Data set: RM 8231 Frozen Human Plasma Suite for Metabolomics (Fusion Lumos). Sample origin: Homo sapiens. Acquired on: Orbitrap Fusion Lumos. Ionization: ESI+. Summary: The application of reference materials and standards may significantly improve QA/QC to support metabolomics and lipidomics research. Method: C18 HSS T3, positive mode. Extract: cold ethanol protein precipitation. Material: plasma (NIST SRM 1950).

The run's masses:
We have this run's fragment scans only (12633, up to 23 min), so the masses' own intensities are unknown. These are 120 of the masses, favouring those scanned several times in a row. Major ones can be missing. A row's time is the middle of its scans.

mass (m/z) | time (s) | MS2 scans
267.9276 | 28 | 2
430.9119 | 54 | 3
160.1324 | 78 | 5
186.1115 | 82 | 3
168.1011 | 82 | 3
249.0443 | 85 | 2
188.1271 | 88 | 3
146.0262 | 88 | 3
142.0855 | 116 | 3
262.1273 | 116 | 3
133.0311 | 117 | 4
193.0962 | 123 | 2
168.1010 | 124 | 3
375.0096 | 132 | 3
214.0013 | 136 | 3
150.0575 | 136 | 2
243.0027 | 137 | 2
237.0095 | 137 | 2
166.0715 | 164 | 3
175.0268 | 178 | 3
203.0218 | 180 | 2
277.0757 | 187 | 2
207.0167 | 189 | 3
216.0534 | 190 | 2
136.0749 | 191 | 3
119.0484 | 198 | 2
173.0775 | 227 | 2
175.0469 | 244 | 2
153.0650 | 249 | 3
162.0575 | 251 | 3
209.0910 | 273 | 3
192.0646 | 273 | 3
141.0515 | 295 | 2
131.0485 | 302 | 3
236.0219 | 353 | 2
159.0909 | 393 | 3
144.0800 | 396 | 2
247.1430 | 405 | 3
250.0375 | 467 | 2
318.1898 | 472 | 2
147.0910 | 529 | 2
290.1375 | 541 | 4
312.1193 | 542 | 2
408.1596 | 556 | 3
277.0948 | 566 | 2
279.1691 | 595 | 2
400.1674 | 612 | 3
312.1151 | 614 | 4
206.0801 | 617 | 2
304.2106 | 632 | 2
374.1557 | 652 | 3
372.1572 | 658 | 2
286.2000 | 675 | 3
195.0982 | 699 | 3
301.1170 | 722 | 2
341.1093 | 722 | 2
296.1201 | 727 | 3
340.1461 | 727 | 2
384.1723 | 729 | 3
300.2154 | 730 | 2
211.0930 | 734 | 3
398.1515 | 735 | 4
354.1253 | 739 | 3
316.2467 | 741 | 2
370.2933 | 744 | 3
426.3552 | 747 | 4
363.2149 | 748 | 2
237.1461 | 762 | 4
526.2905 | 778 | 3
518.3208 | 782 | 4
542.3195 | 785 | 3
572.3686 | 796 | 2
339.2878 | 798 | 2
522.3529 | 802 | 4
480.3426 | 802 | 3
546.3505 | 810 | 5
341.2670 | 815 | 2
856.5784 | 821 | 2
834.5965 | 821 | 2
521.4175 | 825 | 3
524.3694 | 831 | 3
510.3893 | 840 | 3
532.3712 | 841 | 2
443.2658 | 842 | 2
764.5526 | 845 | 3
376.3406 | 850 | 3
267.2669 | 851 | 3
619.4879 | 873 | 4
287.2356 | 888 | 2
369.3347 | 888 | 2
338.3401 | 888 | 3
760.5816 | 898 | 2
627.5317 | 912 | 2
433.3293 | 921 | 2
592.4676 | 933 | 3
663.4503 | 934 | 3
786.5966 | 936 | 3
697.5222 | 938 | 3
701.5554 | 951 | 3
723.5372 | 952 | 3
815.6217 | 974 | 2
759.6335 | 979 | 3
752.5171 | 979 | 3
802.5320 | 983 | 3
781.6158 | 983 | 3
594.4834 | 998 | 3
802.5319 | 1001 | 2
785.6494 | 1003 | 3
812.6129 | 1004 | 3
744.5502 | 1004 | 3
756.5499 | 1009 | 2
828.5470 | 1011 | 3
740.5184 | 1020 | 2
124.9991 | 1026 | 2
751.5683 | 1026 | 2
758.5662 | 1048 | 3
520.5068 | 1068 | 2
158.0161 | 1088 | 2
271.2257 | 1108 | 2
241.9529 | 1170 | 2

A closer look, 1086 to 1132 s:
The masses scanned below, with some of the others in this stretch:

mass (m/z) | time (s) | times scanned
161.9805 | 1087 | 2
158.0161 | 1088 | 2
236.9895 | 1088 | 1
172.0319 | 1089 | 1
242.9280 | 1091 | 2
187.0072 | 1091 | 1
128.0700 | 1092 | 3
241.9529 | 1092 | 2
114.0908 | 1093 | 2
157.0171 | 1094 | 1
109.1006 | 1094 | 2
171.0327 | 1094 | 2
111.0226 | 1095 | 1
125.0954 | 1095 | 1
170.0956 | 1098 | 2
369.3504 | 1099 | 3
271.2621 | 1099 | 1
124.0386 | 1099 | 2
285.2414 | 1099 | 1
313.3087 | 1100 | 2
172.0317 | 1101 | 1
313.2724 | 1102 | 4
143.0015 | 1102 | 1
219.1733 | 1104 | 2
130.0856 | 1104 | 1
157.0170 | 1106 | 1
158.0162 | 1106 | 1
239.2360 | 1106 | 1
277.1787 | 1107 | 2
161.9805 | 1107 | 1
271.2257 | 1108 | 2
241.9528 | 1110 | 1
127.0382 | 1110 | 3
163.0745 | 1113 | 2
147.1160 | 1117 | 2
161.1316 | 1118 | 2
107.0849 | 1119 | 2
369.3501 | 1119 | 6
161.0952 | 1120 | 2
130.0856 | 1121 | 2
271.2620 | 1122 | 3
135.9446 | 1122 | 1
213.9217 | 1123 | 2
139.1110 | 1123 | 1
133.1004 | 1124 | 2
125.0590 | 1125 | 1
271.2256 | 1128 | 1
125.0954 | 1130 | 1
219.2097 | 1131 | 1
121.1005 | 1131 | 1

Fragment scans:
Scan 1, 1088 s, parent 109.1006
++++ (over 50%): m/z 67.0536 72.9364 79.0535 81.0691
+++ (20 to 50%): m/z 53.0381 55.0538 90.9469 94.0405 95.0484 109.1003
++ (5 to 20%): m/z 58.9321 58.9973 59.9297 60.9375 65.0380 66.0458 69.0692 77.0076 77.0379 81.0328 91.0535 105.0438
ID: The ion is C8H13+. May be an in-source fragment.
Peak assignments: 109.1003 C8H13+ precursor; 81.0691 C6H9+ (C2H4 lost); 79.0535 C6H7+ (C2H6 lost); 69.0692 C5H9+ (C3H4 lost); 67.0536 C5H7+ (C3H6 lost); 65.0380 C5H5+ (C3H8 lost); 55.0538 C4H7+ (C4H6 lost); 53.0381 C4H5+ (C4H8 lost)

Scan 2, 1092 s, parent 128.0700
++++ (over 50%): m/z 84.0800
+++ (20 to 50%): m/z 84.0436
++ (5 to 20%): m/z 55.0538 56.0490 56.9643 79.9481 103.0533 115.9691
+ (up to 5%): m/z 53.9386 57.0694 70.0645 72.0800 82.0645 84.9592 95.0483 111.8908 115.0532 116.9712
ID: The ion is C6H10NO2+.
Peak assignments: 84.0800 C5H10N+ (CO2 lost); 84.0436 C4H6NO+ (C2H4O lost); 72.0800 C4H10N+ (C2O2 lost); 56.0490 C3H6N+ (C3H4O2 lost); 55.0538 C4H7+ (C2H3NO2 lost)

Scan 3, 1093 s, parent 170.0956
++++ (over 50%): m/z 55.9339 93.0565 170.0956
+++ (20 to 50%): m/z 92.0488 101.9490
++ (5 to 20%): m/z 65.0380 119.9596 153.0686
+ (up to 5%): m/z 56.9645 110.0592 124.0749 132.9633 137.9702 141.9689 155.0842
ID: The ion is C12H12N+. Class: Benzene and substituted derivatives.
Peak assignments: 170.0956 C12H12N+ precursor; 153.0686 C12H9+ (NH3 lost); 93.0565 C6H7N+•; 92.0488 C6H6N+ (C6H6 lost); 65.0380 C5H5+

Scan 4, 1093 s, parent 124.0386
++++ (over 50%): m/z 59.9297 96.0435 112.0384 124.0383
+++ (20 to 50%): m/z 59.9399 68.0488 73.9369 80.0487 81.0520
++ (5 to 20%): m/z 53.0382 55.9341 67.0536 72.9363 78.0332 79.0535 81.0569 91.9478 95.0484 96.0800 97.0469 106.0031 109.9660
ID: The ion is C6H6NO2+.
Structure candidates for C6H5NO2 [M+H]+, most likely first: nicotinic acid, O=C(O)c1cccnc1 (0.13); 5-hydroxypyridine-2-carbaldehyde, O=Cc1ccc(O)cn1 (0.11); something else (0.76)
Peak assignments: 124.0383 C6H6NO2+ precursor; 96.0435 C5H6NO+ (CO lost); 80.0487 C5H6N+ (CO2 lost); 78.0332 C5H4N+ (CH2O2 lost); 68.0488 C4H6N+ (C2O2 lost); 53.0382 C4H5+ (C2HNO2 lost)

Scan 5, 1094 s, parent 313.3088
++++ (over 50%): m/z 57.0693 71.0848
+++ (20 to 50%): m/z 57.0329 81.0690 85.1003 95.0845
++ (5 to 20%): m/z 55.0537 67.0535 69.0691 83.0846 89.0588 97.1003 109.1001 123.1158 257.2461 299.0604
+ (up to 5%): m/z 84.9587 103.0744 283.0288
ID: Ion C20H41O2+, likely [M+H]+ of C20H40O2; structure open.
Structure candidates for C20H40O2 [M+H]+, most likely first: eicosanoate, CCCCCCCCCCCCCCCCCCCC(=O)O (0.13); Butyl palmitate, CCCCCCCCCCCCCCCC(=O)OCCCC (0.09); Isobutyl palmitate, CCCCCCCCCCCCCCCC(=O)OCC(C)C (0.05); ethyl stearate, CCCCCCCCCCCCCCCCCC(=O)OCC (0.04); heptadecyl propanoate, CCCCCCCCCCCCCCCCCOC(=O)CC (0.03); something else (0.66)
Peak assignments: 257.2461 C16H33O2+ (C4H8 lost); 123.1158 C9H15+; 109.1001 C8H13+; 97.1003 C7H13+; 95.0845 C7H11+; 85.1003 C6H13+; 83.0846 C6H11+; 81.0690 C6H9+; 71.0848 C5H11+; 69.0691 C5H9+; 67.0535 C5H7+; 57.0693 C4H9+; 57.0329 C3H5O+; 55.0537 C4H7+

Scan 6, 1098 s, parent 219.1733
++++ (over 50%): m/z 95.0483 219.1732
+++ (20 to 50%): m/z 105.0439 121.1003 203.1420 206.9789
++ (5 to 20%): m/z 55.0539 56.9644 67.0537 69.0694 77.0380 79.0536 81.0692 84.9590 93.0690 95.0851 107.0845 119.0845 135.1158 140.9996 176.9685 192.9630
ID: The ion is C15H23O+.
Structure candidates, most likely first: 3,5-Di-tert-butyl-4-hydroxybenzyl alcohol, CC(C)(C)c1cc(CO)cc(C(C)(C)C)c1O as [M+H-H2O]+ (0.19); Muurolladie-3-One, CC1=CC2C(CC1=O)C(C)=CCC2C(C)C as [M+H]+ (0.04); something else (0.77)
Peak assignments: 219.1732 C15H23O+ precursor; 203.1420 C14H19O+ (CH4 lost); 135.1158 C10H15+ (C5H8O lost); 121.1003 C9H13+ (C6H10O lost); 119.0845 C9H11+; 107.0845 C8H11+; 95.0851 C7H11+; 95.0483 C6H7O+; 93.0690 C7H9+; 81.0692 C6H9+; 79.0536 C6H7+; 77.0380 C6H5+; 69.0694 C5H9+; 67.0537 C5H7+; 55.0539 C4H7+

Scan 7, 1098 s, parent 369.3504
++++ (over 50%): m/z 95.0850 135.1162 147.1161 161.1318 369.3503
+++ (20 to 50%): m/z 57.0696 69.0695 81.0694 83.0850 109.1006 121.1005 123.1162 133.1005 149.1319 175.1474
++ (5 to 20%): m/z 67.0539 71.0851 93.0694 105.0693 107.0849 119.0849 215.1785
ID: The ion is C27H45+.
Peak assignments: 369.3503 C27H45+ precursor; 215.1785 C16H23+; 175.1474 C13H19+; 161.1318 C12H17+; 149.1319 C11H17+; 147.1161 C11H15+; 135.1162 C10H15+; 133.1005 C10H13+; 123.1162 C9H15+; 121.1005 C9H13+; 119.0849 C9H11+; 109.1006 C8H13+; 107.0849 C8H11+; 105.0693 C8H9+; 95.0850 C7H11+; 93.0694 C7H9+; 83.0850 C6H11+; 81.0694 C6H9+; 71.0851 C5H11+; 69.0695 C5H9+; 67.0539 C5H7+; 57.0696 C4H9+

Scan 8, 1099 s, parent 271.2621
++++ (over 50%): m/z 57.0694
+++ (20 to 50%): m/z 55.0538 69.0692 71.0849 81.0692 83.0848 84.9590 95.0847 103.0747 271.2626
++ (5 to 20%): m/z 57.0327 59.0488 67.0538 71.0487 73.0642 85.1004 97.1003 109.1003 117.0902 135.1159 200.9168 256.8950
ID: Ion C17H35O2+, likely [M+H]+ of C17H34O2; structure open.
Structure candidates for C17H34O2 [M+H]+, most likely first: Methyl hexadecanoate, CCCCCCCCCCCCCCCC(=O)OC (0.37); something else (0.63)
Peak assignments: 271.2626 C17H35O2+ precursor; 135.1159 C10H15+; 117.0902 C6H13O2+; 109.1003 C8H13+; 103.0747 C5H11O2+; 97.1003 C7H13+; 95.0847 C7H11+; 85.1004 C6H13+; 83.0848 C6H11+; 81.0692 C6H9+; 73.0642 C4H9O+; 71.0849 C5H11+; 71.0487 C4H7O+; 69.0692 C5H9+; 67.0538 C5H7+; 59.0488 C3H7O+; 57.0694 C4H9+; 57.0327 C3H5O+; 55.0538 C4H7+

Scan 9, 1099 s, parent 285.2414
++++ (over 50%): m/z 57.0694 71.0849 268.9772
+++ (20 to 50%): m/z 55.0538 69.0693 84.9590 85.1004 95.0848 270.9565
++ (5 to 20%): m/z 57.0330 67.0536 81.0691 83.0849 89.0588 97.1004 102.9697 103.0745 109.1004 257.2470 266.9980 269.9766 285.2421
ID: The ion is C17H33O3+.
Peak assignments: 285.2421 C17H33O3+ precursor; 109.1004 C8H13+; 103.0745 C5H11O2+; 97.1004 C7H13+; 95.0848 C7H11+; 85.1004 C6H13+; 83.0849 C6H11+; 81.0691 C6H9+; 71.0849 C5H11+; 69.0693 C5H9+; 67.0536 C5H7+; 57.0694 C4H9+; 57.0330 C3H5O+; 55.0538 C4H7+

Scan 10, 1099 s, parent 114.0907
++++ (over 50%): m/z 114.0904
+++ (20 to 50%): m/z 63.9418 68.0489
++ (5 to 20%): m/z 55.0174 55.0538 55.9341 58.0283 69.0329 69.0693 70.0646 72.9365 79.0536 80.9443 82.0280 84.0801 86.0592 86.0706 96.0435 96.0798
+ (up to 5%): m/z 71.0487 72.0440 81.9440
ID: The ion is C6H12NO+.
Structure candidates for C6H11NO [M+H]+, most likely first: Caprolactam, OC1=NCCCCC1 (0.32); 2-imino-4-methylpentanal, CC(C)CC(=N)C=O (0.05); 2-iminohexanal, CCCCC(=N)C=O (0.05); something else (0.58)
Peak assignments: 114.0904 C6H12NO+ precursor; 96.0798 C6H10N+ (H2O lost); 86.0592 C4H8NO+ (C2H4 lost); 84.0801 C5H10N+ (CH2O lost); 79.0536 C6H7+ (H2O + NH3 lost); 72.0440 C3H6NO+ (C3H6 lost); 71.0487 C4H7O+ (C2H5N lost); 70.0646 C4H8N+ (C2H4O lost); 69.0693 C5H9+ (CH3NO lost); 69.0329 C4H5O+ (C2H7N lost); 68.0489 C4H6N+ (C2H6O lost); 58.0283 C2H4NO+ (C4H8 lost); 55.0538 C4H7+ (C2H5NO lost); 55.0174 C3H3O+ (C3H9N lost)

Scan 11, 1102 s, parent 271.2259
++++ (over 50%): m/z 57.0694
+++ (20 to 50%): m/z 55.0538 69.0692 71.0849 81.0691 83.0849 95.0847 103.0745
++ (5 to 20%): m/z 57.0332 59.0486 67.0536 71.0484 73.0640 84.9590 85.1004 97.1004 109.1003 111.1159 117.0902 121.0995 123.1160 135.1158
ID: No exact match. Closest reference: MG 14:0 ([M+H-H2O]+ 285.2424), shifted by -14.0157 (-CH2). Ion formula C16H31O3+. Treat the relationship as a lead only.
Peak assignments: 123.1160 C9H15+; 121.0995 C9H13+; 117.0902 C6H13O2+; 111.1159 C8H15+; 109.1003 C8H13+; 103.0745 C5H11O2+; 97.1004 C7H13+; 95.0847 C7H11+; 85.1004 C6H13+; 83.0849 C6H11+; 81.0691 C6H9+; 71.0849 C5H11+; 71.0484 C4H7O+; 69.0692 C5H9+; 67.0536 C5H7+; 57.0694 C4H9+; 57.0332 C3H5O+; 55.0538 C4H7+

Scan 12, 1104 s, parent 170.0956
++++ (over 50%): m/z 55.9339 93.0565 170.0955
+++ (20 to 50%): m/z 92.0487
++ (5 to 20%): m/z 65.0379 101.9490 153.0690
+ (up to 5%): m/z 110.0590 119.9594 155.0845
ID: The ion is C12H12N+.
Peak assignments: 170.0955 C12H12N+ precursor; 153.0690 C12H9+ (NH3 lost); 93.0565 C6H7N+•; 92.0487 C6H6N+ (C6H6 lost); 65.0379 C5H5+

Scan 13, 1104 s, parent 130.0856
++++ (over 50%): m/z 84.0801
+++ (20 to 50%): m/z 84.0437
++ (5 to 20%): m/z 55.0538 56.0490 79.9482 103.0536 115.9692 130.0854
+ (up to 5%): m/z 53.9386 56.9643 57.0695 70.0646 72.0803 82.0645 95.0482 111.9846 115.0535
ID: The ion is C6H12NO2+.
Peak assignments: 130.0854 C6H12NO2+ precursor; 84.0801 C5H10N+ (CH2O2 lost); 84.0437 C4H6NO+ (C2H6O lost); 57.0695 C4H9+ (C2H3NO2 lost); 56.0490 C3H6N+ (C3H6O2 lost); 55.0538 C4H7+ (C2H5NO2 lost)

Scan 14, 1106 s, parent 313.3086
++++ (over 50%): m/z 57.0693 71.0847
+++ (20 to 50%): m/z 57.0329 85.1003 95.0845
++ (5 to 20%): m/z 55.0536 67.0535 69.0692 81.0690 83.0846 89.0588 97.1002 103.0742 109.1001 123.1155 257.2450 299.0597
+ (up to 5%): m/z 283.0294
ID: Ion C20H41O2+, likely [M+H]+ of C20H40O2; structure open.
Structure candidates for C20H40O2 [M+H]+, most likely first: eicosanoate, CCCCCCCCCCCCCCCCCCCC(=O)O (0.13); Butyl palmitate, CCCCCCCCCCCCCCCC(=O)OCCCC (0.09); Isobutyl palmitate, CCCCCCCCCCCCCCCC(=O)OCC(C)C (0.05); ethyl stearate, CCCCCCCCCCCCCCCCCC(=O)OCC (0.04); heptadecyl propanoate, CCCCCCCCCCCCCCCCCOC(=O)CC (0.03); something else (0.66)
Peak assignments: 257.2450 C16H33O2+ (C4H8 lost); 123.1155 C9H15+; 109.1001 C8H13+; 103.0742 C5H11O2+; 97.1002 C7H13+; 95.0845 C7H11+; 85.1003 C6H13+; 83.0846 C6H11+; 81.0690 C6H9+; 71.0847 C5H11+; 69.0692 C5H9+; 67.0535 C5H7+; 57.0693 C4H9+; 57.0329 C3H5O+; 55.0536 C4H7+

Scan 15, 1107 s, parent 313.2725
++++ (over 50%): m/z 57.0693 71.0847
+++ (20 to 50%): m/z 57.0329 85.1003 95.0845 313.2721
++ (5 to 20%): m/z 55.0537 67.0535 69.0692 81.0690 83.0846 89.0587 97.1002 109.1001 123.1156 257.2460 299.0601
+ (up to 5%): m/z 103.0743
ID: Lipid MG 16:0 (C19H38O4, [M+H-H2O]+); chains and positions are not fixed.
Peak assignments: 313.2721 C19H37O3+ precursor; 257.2460 C16H33O2+ (C3H4O lost); 123.1156 C9H15+; 109.1001 C8H13+; 103.0743 C5H11O2+; 97.1002 C7H13+; 95.0845 C7H11+; 85.1003 C6H13+; 83.0846 C6H11+; 81.0690 C6H9+; 71.0847 C5H11+; 69.0692 C5H9+; 67.0535 C5H7+; 57.0693 C4H9+; 57.0329 C3H5O+; 55.0537 C4H7+

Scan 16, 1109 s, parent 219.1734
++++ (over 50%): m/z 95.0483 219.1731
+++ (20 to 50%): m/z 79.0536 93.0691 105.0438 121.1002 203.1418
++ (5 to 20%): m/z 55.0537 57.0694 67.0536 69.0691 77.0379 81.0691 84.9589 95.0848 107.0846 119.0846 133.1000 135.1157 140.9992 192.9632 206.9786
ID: The ion is C15H23O+.
Structure candidates, most likely first: 3,5-Di-tert-butyl-4-hydroxybenzyl alcohol, CC(C)(C)c1cc(CO)cc(C(C)(C)C)c1O as [M+H-H2O]+ (0.19); Muurolladie-3-One, CC1=CC2C(CC1=O)C(C)=CCC2C(C)C as [M+H]+ (0.04); something else (0.77)
Peak assignments: 219.1731 C15H23O+ precursor; 203.1418 C14H19O+ (CH4 lost); 135.1157 C10H15+ (C5H8O lost); 133.1000 C10H13+ (C5H10O lost); 121.1002 C9H13+ (C6H10O lost); 119.0846 C9H11+; 107.0846 C8H11+; 95.0848 C7H11+; 95.0483 C6H7O+; 93.0691 C7H9+; 81.0691 C6H9+; 79.0536 C6H7+; 77.0379 C6H5+; 69.0691 C5H9+; 67.0536 C5H7+; 57.0694 C4H9+; 55.0537 C4H7+

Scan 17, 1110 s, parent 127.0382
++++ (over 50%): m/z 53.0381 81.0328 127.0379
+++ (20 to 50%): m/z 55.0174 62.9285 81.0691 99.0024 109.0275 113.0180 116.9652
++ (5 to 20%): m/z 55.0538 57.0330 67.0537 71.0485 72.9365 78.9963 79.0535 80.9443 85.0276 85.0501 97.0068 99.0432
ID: The ion is C6H7O3+.
Peak assignments: 127.0379 C6H7O3+ precursor; 109.0275 C6H5O2+ (H2O lost); 99.0432 C5H7O2+ (CO lost); 85.0276 C4H5O2+ (C2H2O lost); 81.0328 C5H5O+ (CH2O2 lost); 71.0485 C4H7O+ (C2O2 lost); 57.0330 C3H5O+ (C3H2O2 lost); 55.0538 C4H7+ (C2O3 lost); 55.0174 C3H3O+ (C3H4O2 lost); 53.0381 C4H5+ (C2H2O3 lost)

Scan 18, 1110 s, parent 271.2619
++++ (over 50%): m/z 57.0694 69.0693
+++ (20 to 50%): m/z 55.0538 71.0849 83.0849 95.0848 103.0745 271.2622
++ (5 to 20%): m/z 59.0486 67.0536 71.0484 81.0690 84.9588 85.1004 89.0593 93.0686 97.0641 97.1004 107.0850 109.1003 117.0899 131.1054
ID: Ion C17H35O2+, likely [M+H]+ of C17H34O2; structure open. Class: Fatty Acyls.
Structure candidates for C17H34O2 [M+H]+, most likely first: Methyl hexadecanoate, CCCCCCCCCCCCCCCC(=O)OC (0.38); something else (0.62)
Peak assignments: 271.2622 C17H35O2+ precursor; 131.1054 C7H15O2+; 117.0899 C6H13O2+; 109.1003 C8H13+; 107.0850 C8H11+; 103.0745 C5H11O2+; 97.1004 C7H13+; 97.0641 C6H9O+; 95.0848 C7H11+; 93.0686 C7H9+; 85.1004 C6H13+; 83.0849 C6H11+; 81.0690 C6H9+; 71.0849 C5H11+; 71.0484 C4H7O+; 69.0693 C5H9+; 67.0536 C5H7+; 59.0486 C3H7O+; 57.0694 C4H9+; 55.0538 C4H7+

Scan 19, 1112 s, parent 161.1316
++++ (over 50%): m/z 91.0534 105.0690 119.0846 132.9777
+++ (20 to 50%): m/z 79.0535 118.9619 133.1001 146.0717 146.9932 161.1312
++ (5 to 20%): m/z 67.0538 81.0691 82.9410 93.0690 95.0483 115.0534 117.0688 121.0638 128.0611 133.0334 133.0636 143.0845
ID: The ion is C12H17+.
Peak assignments: 161.1312 C12H17+ precursor; 133.1001 C10H13+ (C2H4 lost); 119.0846 C9H11+ (C3H6 lost); 117.0688 C9H9+ (C3H8 lost); 105.0690 C8H9+ (C4H8 lost); 93.0690 C7H9+ (C5H8 lost); 91.0534 C7H7+ (C5H10 lost); 81.0691 C6H9+ (C6H8 lost); 79.0535 C6H7+ (C6H10 lost); 67.0538 C5H7+ (C7H10 lost)

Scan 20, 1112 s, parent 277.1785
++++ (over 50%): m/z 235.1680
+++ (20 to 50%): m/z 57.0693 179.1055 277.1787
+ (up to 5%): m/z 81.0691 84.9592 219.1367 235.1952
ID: The ion is C17H25O3+.
Peak assignments: 277.1787 C17H25O3+ precursor; 235.1680 C15H23O2+ (C2H2O lost); 179.1055 C11H15O2+ (C6H10O lost); 57.0693 C4H9+

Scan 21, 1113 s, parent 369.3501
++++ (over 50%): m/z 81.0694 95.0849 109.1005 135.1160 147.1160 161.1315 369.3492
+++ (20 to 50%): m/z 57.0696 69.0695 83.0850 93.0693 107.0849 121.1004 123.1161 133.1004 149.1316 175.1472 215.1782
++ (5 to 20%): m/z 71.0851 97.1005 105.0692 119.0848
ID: The ion is C27H45+. Class: Steroids and steroid derivatives.
Peak assignments: 369.3492 C27H45+ precursor; 215.1782 C16H23+; 175.1472 C13H19+; 161.1315 C12H17+; 149.1316 C11H17+; 147.1160 C11H15+; 135.1160 C10H15+; 133.1004 C10H13+; 123.1161 C9H15+; 121.1004 C9H13+; 119.0848 C9H11+; 109.1005 C8H13+; 107.0849 C8H11+; 105.0692 C8H9+; 97.1005 C7H13+; 95.0849 C7H11+; 93.0693 C7H9+; 83.0850 C6H11+; 81.0694 C6H9+; 71.0851 C5H11+; 69.0695 C5H9+; 57.0696 C4H9+

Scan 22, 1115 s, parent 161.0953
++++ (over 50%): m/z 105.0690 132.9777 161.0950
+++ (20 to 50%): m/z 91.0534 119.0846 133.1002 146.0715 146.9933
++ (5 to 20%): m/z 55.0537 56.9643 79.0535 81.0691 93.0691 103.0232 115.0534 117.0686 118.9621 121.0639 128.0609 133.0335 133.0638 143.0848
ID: The ion is C11H13O+.
Peak assignments: 161.0950 C11H13O+ precursor; 146.0715 C10H10O+•; 143.0848 C11H11+ (H2O lost); 133.1002 C10H13+ (CO lost); 133.0638 C9H9O+ (C2H4 lost); 128.0609 C10H8+•; 121.0639 C8H9O+ (C3H4 lost); 119.0846 C9H11+ (C2H2O lost); 117.0686 C9H9+ (C2H4O lost); 115.0534 C9H7+ (C2H6O lost); 105.0690 C8H9+ (C3H4O lost); 93.0691 C7H9+ (C4H4O lost); 91.0534 C7H7+ (C4H6O lost); 81.0691 C6H9+ (C5H4O lost); 79.0535 C6H7+ (C5H6O lost); 55.0537 C4H7+

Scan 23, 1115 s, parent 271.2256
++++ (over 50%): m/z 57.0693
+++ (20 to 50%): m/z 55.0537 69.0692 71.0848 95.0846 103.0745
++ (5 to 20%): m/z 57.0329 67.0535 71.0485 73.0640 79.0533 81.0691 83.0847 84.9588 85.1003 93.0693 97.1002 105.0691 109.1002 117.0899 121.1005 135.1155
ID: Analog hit: MG 12:0 | [M+H-H2O]+ | delta +14.0157 | +CH2. Ion formula C16H31O3+. Most simply one more CH2 (methylated form or homolog), position undetermined. Treat the relationship as a lead only.
Peak assignments: 135.1155 C10H15+; 121.1005 C9H13+; 117.0899 C6H13O2+; 109.1002 C8H13+; 105.0691 C8H9+; 103.0745 C5H11O2+; 97.1002 C7H13+; 95.0846 C7H11+; 93.0693 C7H9+; 85.1003 C6H13+; 83.0847 C6H11+; 81.0691 C6H9+; 79.0533 C6H7+; 71.0848 C5H11+; 71.0485 C4H7O+; 69.0692 C5H9+; 67.0535 C5H7+; 57.0693 C4H9+; 57.0329 C3H5O+; 55.0537 C4H7+

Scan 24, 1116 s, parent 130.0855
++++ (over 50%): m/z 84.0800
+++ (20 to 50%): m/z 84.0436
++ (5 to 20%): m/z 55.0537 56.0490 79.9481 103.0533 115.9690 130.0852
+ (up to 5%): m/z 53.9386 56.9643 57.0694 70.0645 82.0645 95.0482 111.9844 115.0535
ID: The ion is C6H12NO2+.
Peak assignments: 130.0852 C6H12NO2+ precursor; 84.0800 C5H10N+ (CH2O2 lost); 84.0436 C4H6NO+ (C2H6O lost); 70.0645 C4H8N+ (C2H4O2 lost); 56.0490 C3H6N+ (C3H6O2 lost); 55.0537 C4H7+ (C2H5NO2 lost)

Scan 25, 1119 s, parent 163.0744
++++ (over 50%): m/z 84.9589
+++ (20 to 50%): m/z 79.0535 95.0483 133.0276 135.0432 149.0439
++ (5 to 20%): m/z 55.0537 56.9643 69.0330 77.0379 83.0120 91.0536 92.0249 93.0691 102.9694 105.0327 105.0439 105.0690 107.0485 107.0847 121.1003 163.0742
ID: The ion is C10H11O2+.
Structure candidates, most likely first: Allyl benzoate, C=CCOC(=O)c1ccccc1 as [M+H]+ (0.08); Ethyl 2-methoxybenzoate, CCOC(=O)c1ccccc1OC as [M+H-H2O]+ (0.06); something else (0.86)
Peak assignments: 163.0742 C10H11O2+ precursor; 135.0432 C8H7O2+ (C2H4 lost); 133.0276 C8H5O2+ (C2H6 lost); 107.0847 C8H11+ (C2O2 lost); 107.0485 C7H7O+ (C3H4O lost); 105.0690 C8H9+ (C2H2O2 lost); 105.0327 C7H5O+ (C3H6O lost); 95.0483 C6H7O+ (C4H4O lost); 93.0691 C7H9+ (C3H2O2 lost); 91.0536 C7H7+ (C3H4O2 lost); 83.0120 C4H3O2+ (C6H8 lost); 79.0535 C6H7+ (C4H4O2 lost); 77.0379 C6H5+ (C4H6O2 lost); 69.0330 C4H5O+ (C6H6O lost); 55.0537 C4H7+

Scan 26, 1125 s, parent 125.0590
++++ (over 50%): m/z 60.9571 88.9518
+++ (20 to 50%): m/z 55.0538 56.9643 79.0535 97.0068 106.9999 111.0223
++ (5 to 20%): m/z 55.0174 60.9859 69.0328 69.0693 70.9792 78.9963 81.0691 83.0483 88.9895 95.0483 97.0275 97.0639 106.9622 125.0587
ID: Tentative composition C7H9O2+. This ion alone may not settle the call. Some main peaks are unassigned, so the spectrum may be mixed.

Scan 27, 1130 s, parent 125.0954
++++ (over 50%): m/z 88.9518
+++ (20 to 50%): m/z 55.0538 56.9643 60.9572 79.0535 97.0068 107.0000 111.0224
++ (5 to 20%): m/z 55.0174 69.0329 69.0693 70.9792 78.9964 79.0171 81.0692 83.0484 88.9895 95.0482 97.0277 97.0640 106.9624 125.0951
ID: Tentative composition C8H13O+. Some main peaks are unassigned, so the spectrum may be mixed.

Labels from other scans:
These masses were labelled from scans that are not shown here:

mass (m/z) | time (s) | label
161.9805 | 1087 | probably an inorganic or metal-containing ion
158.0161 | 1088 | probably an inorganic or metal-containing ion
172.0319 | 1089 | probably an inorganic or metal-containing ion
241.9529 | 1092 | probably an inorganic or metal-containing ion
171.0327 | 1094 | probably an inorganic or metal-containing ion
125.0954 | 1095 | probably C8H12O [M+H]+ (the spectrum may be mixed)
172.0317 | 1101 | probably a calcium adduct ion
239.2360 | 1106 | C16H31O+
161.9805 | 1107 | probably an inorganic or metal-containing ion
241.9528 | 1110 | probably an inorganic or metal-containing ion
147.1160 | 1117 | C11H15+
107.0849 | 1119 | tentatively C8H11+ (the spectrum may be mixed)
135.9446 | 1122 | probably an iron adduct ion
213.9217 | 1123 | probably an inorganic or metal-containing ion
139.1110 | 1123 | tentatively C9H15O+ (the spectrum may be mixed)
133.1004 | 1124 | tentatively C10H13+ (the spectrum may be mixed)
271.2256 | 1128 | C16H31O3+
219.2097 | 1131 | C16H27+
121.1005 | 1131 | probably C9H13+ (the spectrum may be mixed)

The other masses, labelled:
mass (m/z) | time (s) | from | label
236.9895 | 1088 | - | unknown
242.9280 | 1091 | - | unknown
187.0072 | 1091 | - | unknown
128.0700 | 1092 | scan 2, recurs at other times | C6H10NO2+ (perhaps background, or a peak's tail)
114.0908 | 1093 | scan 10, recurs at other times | C6H12NO+ (perhaps background, or a peak's tail)
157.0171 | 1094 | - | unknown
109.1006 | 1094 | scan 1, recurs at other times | C8H13+ (perhaps background, or a peak's tail)
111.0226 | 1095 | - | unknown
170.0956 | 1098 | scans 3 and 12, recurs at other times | C12H12N+ (perhaps background, or a peak's tail)
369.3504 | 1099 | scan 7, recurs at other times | C27H45+ (perhaps background, or a peak's tail)
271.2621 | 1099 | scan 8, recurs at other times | probably C17H34O2 [M+H]+ (perhaps background, or a peak's tail)
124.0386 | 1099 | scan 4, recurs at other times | C6H6NO2+ (perhaps background, or a peak's tail)
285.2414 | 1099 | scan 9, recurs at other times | C17H33O3+ (perhaps background, or a peak's tail)
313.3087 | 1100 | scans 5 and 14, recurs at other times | probably C20H40O2 [M+H]+ (perhaps background, or a peak's tail)
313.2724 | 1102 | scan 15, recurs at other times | MG 16:0, C19H38O4 [M+H-H2O]+ (perhaps background, or a peak's tail)
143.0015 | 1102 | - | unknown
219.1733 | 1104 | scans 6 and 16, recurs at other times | C15H23O+ (perhaps background, or a peak's tail)
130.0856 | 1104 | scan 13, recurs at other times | C6H12NO2+ (perhaps background, or a peak's tail)
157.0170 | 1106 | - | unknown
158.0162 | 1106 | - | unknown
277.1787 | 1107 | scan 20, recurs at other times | C17H25O3+ (perhaps background, or a peak's tail)
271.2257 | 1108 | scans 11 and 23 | C16H31O3+
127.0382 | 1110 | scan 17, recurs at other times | C6H7O3+ (perhaps background, or a peak's tail)
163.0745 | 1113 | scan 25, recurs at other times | C10H11O2+ (perhaps background, or a peak's tail)
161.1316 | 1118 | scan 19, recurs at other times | C12H17+ (perhaps background, or a peak's tail)
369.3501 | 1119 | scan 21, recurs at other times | C27H45+ (perhaps background, or a peak's tail)
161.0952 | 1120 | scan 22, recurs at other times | C11H13O+ (perhaps background, or a peak's tail)
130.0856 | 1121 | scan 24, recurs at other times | C6H12NO2+ (perhaps background, or a peak's tail)
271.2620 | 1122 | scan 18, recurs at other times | probably C17H34O2 [M+H]+ (perhaps background, or a peak's tail)
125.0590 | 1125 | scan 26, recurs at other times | tentatively C7H9O2+ (the spectrum may be mixed) (perhaps background, or a peak's tail)
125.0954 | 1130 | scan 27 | tentatively C8H13O+ (the spectrum may be mixed)